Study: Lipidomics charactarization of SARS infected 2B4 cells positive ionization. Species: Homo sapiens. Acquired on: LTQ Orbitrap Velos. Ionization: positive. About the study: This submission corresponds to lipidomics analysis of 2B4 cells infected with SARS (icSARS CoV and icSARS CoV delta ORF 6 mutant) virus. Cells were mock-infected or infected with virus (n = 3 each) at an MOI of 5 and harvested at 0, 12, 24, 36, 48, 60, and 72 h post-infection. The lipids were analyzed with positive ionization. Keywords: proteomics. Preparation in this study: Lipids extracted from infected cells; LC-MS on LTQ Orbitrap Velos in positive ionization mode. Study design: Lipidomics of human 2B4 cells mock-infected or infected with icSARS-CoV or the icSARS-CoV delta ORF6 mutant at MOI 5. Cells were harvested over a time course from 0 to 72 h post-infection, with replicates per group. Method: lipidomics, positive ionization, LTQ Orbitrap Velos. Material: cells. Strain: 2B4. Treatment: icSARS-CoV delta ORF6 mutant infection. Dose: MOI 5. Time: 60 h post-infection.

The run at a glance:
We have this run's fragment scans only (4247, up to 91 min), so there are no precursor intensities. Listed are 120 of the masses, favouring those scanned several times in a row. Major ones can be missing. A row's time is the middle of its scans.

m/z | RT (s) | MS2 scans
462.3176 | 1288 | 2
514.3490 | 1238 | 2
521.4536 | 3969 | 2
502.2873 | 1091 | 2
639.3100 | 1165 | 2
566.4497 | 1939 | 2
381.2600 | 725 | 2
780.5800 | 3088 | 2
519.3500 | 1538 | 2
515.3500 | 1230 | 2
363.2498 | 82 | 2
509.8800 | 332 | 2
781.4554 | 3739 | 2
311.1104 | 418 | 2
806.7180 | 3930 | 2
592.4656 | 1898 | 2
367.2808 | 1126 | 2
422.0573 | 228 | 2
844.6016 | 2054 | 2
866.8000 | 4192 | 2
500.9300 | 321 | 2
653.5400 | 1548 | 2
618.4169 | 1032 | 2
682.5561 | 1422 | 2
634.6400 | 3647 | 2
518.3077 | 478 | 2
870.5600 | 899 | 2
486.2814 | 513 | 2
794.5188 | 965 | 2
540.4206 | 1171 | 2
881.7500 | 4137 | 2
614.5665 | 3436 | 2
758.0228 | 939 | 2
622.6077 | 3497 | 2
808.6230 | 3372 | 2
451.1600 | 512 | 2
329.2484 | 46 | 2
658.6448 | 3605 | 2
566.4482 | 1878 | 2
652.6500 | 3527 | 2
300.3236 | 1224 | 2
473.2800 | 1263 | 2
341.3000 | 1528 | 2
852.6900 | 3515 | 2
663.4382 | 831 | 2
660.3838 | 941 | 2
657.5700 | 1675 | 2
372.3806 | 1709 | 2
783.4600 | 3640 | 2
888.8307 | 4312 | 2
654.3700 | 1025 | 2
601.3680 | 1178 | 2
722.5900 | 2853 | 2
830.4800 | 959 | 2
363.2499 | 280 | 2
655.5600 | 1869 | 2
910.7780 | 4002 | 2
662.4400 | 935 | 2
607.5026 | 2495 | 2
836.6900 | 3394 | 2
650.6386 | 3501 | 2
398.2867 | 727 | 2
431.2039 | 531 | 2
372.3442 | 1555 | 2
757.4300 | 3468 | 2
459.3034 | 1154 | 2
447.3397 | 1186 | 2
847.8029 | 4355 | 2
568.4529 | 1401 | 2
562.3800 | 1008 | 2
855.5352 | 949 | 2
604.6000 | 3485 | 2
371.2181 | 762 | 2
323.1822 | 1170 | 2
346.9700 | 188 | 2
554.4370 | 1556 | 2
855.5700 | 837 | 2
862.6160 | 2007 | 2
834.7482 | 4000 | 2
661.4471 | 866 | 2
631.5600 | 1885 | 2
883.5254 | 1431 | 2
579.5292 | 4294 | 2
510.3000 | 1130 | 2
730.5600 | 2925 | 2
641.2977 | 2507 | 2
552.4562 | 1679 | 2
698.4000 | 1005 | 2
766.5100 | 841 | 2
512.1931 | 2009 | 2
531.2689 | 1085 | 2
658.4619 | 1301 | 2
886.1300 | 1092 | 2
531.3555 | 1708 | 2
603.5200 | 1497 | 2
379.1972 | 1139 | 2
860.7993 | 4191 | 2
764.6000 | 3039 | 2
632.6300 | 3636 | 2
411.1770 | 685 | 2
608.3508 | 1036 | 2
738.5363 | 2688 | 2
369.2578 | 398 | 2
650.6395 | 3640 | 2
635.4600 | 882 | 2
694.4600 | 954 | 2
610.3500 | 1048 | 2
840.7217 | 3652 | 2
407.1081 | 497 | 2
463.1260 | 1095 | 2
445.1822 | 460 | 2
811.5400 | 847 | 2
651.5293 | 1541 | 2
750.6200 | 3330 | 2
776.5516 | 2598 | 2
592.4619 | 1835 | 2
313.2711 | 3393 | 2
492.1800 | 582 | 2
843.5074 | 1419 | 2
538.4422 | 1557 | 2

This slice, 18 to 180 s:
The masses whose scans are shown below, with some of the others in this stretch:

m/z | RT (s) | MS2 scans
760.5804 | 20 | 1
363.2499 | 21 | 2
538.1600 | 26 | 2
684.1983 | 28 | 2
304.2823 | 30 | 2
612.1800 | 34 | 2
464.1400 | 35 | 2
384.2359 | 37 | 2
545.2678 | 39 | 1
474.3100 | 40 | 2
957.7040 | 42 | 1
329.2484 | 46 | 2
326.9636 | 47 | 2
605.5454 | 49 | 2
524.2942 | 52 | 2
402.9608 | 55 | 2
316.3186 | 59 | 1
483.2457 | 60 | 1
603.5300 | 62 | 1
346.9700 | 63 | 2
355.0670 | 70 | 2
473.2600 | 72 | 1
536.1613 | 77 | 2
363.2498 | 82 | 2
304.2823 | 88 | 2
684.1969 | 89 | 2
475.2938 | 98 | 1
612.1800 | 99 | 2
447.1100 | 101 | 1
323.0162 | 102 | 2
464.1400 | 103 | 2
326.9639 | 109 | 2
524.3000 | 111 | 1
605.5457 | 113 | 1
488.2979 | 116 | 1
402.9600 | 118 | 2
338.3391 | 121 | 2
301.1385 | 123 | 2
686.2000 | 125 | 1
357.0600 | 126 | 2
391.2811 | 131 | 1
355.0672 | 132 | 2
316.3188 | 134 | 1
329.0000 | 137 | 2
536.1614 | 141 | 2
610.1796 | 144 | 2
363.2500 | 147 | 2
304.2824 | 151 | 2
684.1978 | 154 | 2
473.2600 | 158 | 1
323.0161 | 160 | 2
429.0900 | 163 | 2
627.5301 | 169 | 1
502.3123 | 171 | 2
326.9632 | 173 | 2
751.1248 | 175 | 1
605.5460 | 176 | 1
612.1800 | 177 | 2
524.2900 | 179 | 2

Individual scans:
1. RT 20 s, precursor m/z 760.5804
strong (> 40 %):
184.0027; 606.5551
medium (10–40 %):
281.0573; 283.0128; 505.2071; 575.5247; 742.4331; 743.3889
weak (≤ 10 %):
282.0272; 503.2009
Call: Best ion formula, uncertain: C42H83NO8P+.

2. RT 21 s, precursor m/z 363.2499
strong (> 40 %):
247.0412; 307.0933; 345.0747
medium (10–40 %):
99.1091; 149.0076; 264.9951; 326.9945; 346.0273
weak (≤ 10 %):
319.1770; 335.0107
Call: Best ion formula, uncertain: C22H35O4+. Some main peaks are unassigned, so the spectrum may be mixed.

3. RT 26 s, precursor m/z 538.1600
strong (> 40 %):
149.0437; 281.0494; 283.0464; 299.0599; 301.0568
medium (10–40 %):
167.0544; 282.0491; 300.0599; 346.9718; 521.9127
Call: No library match. No formula scored well.

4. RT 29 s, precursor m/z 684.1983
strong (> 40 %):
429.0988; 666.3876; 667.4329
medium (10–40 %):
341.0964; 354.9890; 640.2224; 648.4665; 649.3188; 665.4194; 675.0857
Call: Likely siloxane background ion. This scan alone may not settle the call.

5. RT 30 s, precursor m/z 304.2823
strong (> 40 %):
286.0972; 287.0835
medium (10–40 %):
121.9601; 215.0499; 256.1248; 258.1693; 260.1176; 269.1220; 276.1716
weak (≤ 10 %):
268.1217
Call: The ion is C17H38NO3+. This scan alone may not settle the call. Some main peaks are unassigned, so the spectrum may be mixed.

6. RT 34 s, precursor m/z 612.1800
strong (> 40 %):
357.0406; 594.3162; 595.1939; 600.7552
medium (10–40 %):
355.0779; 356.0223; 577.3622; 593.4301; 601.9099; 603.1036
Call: Likely siloxane background ion. This scan alone may not settle the call.

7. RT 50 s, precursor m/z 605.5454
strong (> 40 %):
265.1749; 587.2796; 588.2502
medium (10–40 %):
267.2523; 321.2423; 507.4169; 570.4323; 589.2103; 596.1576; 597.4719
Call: The ion is C39H73O4+. This scan alone may not settle the call.

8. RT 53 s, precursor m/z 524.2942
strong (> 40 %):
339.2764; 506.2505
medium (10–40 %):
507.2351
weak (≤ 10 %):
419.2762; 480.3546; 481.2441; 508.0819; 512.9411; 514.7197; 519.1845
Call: The ion is C24H47NO9P+. This scan alone may not settle the call.

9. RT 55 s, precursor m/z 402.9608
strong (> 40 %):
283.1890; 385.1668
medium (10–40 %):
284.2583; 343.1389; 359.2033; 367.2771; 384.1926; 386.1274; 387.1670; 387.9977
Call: Likely inorganic or metal-containing ion. This scan alone may not settle the call.

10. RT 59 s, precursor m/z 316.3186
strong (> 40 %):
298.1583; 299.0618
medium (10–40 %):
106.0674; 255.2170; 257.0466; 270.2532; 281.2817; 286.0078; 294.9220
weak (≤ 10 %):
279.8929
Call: Best ion formula, uncertain: C19H42NO2+. Some main peaks are unassigned, so the spectrum may be mixed.

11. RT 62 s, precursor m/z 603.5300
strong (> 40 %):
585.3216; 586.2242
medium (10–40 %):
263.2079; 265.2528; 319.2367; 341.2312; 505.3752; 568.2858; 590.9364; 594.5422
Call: Best ion formula, uncertain: C39H71O4+. Some main peaks are unassigned, so the spectrum may be mixed.

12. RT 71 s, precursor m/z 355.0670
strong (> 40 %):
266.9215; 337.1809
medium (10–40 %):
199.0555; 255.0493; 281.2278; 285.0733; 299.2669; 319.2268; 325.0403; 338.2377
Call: Likely siloxane background ion. This scan alone may not settle the call.

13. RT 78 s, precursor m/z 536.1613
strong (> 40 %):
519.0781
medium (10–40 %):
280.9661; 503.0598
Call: Likely siloxane background ion. This scan alone may not settle the call.

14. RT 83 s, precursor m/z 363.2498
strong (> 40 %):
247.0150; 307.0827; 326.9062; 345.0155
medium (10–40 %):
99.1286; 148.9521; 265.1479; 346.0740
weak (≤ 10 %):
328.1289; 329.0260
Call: Best ion formula, uncertain: C22H35O4+. This scan alone may not settle the call. Some main peaks are unassigned, so the spectrum may be mixed.

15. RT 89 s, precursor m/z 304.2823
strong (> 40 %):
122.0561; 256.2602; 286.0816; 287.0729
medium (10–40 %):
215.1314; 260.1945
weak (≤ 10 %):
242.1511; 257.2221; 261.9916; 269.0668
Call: Best ion formula, uncertain: C17H38NO3+. Some main peaks are unassigned, so the spectrum may be mixed.

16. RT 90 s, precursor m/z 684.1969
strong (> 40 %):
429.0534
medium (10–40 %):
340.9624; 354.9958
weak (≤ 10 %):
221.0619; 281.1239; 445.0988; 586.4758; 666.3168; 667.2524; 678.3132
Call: Likely siloxane background ion. This scan alone may not settle the call.

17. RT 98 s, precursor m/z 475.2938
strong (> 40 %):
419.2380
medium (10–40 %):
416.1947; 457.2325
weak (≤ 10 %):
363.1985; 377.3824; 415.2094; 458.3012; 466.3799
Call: Best ion formula, uncertain: C28H44O4P+. This scan alone may not settle the call.

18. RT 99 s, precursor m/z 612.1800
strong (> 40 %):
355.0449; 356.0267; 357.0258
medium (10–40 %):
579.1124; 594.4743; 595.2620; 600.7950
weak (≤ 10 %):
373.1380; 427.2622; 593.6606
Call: Likely siloxane background ion. This scan alone may not settle the call.

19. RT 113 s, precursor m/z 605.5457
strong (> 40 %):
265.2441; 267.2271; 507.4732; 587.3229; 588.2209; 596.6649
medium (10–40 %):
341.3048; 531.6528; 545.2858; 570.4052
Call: Best ion formula, uncertain: C39H73O4+.

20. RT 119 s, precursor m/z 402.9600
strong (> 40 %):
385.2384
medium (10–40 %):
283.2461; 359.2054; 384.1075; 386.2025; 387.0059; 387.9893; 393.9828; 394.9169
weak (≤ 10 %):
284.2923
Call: Likely inorganic or metal-containing ion. This scan alone may not settle the call.

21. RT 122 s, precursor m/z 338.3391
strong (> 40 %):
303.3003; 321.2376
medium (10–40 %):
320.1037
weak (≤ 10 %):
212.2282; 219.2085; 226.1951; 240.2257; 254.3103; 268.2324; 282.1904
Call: The ion is C22H44NO+. This scan alone may not settle the call. Some main peaks are unassigned, so the spectrum may be mixed.

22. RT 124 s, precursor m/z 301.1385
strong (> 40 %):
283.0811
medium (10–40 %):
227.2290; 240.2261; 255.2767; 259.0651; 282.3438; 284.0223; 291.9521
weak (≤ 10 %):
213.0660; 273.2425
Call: Best ion formula, uncertain: C16H22NaO4+. Some main peaks are unassigned, so the spectrum may be mixed.

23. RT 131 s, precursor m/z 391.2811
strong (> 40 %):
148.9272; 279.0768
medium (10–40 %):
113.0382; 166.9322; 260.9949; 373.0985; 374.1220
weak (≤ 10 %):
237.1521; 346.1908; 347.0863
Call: Best ion formula, uncertain: C24H39O4+. Some main peaks are unassigned, so the spectrum may be mixed.

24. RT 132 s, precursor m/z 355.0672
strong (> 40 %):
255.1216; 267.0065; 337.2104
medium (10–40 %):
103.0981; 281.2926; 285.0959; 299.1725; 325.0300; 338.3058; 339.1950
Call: Likely siloxane background ion. This scan alone may not settle the call.

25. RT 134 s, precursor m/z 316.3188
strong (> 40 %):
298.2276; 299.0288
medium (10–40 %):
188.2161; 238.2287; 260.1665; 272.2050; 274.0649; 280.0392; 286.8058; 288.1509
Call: Best ion formula, uncertain: C19H42NO2+. Some main peaks are unassigned, so the spectrum may be mixed.

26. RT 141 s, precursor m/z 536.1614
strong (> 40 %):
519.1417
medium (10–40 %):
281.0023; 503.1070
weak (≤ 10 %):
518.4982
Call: Likely siloxane background ion. This scan alone may not settle the call.

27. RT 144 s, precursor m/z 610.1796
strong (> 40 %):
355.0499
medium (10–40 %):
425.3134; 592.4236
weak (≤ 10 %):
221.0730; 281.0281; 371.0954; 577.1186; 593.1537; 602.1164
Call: Likely siloxane background ion. This scan alone may not settle the call.

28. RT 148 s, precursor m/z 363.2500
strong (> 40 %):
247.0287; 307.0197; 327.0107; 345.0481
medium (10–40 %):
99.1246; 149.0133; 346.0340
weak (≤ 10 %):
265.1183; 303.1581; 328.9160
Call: Best ion formula, uncertain: C22H35O4+. This scan alone may not settle the call. Some main peaks are unassigned, so the spectrum may be mixed.

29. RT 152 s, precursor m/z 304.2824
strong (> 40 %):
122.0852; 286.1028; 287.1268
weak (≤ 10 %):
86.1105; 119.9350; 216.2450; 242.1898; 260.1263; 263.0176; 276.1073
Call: Best ion formula, uncertain: C17H38NO3+. Some main peaks are unassigned, so the spectrum may be mixed.

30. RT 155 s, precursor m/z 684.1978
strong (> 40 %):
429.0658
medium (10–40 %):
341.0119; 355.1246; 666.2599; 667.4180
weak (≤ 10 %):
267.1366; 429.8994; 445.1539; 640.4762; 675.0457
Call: Likely siloxane background ion. This scan alone may not settle the call.

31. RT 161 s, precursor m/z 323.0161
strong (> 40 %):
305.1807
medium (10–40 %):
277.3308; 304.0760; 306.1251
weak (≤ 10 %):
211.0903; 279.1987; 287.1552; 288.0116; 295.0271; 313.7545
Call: Best ion formula, uncertain: C9H13N2O7P2+. This scan alone may not settle the call.

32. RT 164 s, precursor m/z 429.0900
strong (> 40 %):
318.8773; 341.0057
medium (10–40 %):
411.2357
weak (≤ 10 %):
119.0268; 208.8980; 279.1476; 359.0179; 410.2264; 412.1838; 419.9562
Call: Likely inorganic or metal-containing ion. This scan alone may not settle the call.

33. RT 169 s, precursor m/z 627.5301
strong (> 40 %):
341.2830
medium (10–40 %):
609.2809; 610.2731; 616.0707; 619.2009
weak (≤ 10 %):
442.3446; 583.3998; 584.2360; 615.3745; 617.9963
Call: Best ion formula, uncertain: C41H71O4+.

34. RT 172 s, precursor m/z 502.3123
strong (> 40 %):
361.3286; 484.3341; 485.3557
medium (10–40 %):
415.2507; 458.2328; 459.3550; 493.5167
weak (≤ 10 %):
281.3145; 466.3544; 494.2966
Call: Best ion formula, uncertain: C29H44NO6+. This scan alone may not settle the call. Some main peaks are unassigned, so the spectrum may be mixed.

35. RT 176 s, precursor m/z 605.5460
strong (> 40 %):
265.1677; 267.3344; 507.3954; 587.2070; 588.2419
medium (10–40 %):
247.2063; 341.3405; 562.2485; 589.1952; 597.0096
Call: Best ion formula, uncertain: C39H73O4+.

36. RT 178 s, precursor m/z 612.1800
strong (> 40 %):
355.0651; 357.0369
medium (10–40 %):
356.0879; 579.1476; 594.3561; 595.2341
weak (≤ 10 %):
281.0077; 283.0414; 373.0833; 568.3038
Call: Likely siloxane background ion. This scan alone may not settle the call.

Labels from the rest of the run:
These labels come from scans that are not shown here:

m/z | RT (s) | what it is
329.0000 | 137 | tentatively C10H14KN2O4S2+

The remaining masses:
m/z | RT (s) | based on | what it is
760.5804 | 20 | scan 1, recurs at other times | tentatively C42H83NO8P+ (perhaps background, or a peak's tail)
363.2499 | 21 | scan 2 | tentatively C22H35O4+ (the spectrum may be mixed)
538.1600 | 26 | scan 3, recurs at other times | unknown (perhaps background, or a peak's tail)
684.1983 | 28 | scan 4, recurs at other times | probably a siloxane background ion (perhaps background, or a peak's tail)
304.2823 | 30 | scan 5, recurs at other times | probably C17H38NO3+ (the spectrum may be mixed) (perhaps background, or a peak's tail)
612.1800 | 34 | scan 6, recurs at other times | probably a siloxane background ion (perhaps background, or a peak's tail)
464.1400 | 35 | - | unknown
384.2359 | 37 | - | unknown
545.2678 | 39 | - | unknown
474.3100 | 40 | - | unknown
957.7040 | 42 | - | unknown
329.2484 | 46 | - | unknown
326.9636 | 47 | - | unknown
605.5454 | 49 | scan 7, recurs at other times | probably C39H73O4+ (perhaps background, or a peak's tail)
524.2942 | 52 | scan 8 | probably C24H47NO9P+
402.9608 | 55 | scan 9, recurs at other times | probably an inorganic or metal-containing ion (perhaps background, or a peak's tail)
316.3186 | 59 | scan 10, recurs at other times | tentatively C19H42NO2+ (the spectrum may be mixed) (perhaps background, or a peak's tail)
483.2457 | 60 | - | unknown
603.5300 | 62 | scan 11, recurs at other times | tentatively C39H71O4+ (the spectrum may be mixed) (perhaps background, or a peak's tail)
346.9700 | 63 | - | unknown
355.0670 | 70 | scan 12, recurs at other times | probably a siloxane background ion (perhaps background, or a peak's tail)
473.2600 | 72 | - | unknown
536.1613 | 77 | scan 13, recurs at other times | probably a siloxane background ion (perhaps background, or a peak's tail)
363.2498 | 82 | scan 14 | tentatively C22H35O4+ (the spectrum may be mixed)
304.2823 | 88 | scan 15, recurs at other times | tentatively C17H38NO3+ (the spectrum may be mixed) (perhaps background, or a peak's tail)
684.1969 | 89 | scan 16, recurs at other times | probably a siloxane background ion (perhaps background, or a peak's tail)
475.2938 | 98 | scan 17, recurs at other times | tentatively C28H44O4P+ (perhaps background, or a peak's tail)
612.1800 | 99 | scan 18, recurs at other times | probably a siloxane background ion (perhaps background, or a peak's tail)
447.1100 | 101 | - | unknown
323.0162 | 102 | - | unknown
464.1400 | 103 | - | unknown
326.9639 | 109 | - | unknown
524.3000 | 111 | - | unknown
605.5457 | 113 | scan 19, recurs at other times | tentatively C39H73O4+ (perhaps background, or a peak's tail)
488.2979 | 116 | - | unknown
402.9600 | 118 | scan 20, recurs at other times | probably an inorganic or metal-containing ion (perhaps background, or a peak's tail)
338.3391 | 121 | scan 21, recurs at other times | probably C22H44NO+ (the spectrum may be mixed) (perhaps background, or a peak's tail)
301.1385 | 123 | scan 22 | tentatively C16H22NaO4+ (the spectrum may be mixed)
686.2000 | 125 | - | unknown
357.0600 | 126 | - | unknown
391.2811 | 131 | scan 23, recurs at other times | tentatively C24H39O4+ (the spectrum may be mixed) (perhaps background, or a peak's tail)
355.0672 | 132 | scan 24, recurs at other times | probably a siloxane background ion (perhaps background, or a peak's tail)
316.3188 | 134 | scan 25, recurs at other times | tentatively C19H42NO2+ (the spectrum may be mixed) (perhaps background, or a peak's tail)
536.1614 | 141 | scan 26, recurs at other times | probably a siloxane background ion (perhaps background, or a peak's tail)
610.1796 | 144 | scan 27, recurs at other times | probably a siloxane background ion (perhaps background, or a peak's tail)
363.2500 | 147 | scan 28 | tentatively C22H35O4+ (the spectrum may be mixed)
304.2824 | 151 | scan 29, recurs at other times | tentatively C17H38NO3+ (the spectrum may be mixed) (perhaps background, or a peak's tail)
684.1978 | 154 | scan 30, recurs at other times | probably a siloxane background ion (perhaps background, or a peak's tail)
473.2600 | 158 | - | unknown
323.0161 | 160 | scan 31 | tentatively C9H13N2O7P2+
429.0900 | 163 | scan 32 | probably an inorganic or metal-containing ion
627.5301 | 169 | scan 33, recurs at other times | tentatively C41H71O4+ (perhaps background, or a peak's tail)
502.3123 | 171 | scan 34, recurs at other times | tentatively C29H44NO6+ (the spectrum may be mixed) (perhaps background, or a peak's tail)
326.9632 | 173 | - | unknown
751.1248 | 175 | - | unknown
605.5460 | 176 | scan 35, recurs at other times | tentatively C39H73O4+ (perhaps background, or a peak's tail)
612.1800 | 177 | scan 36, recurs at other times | probably a siloxane background ion (perhaps background, or a peak's tail)
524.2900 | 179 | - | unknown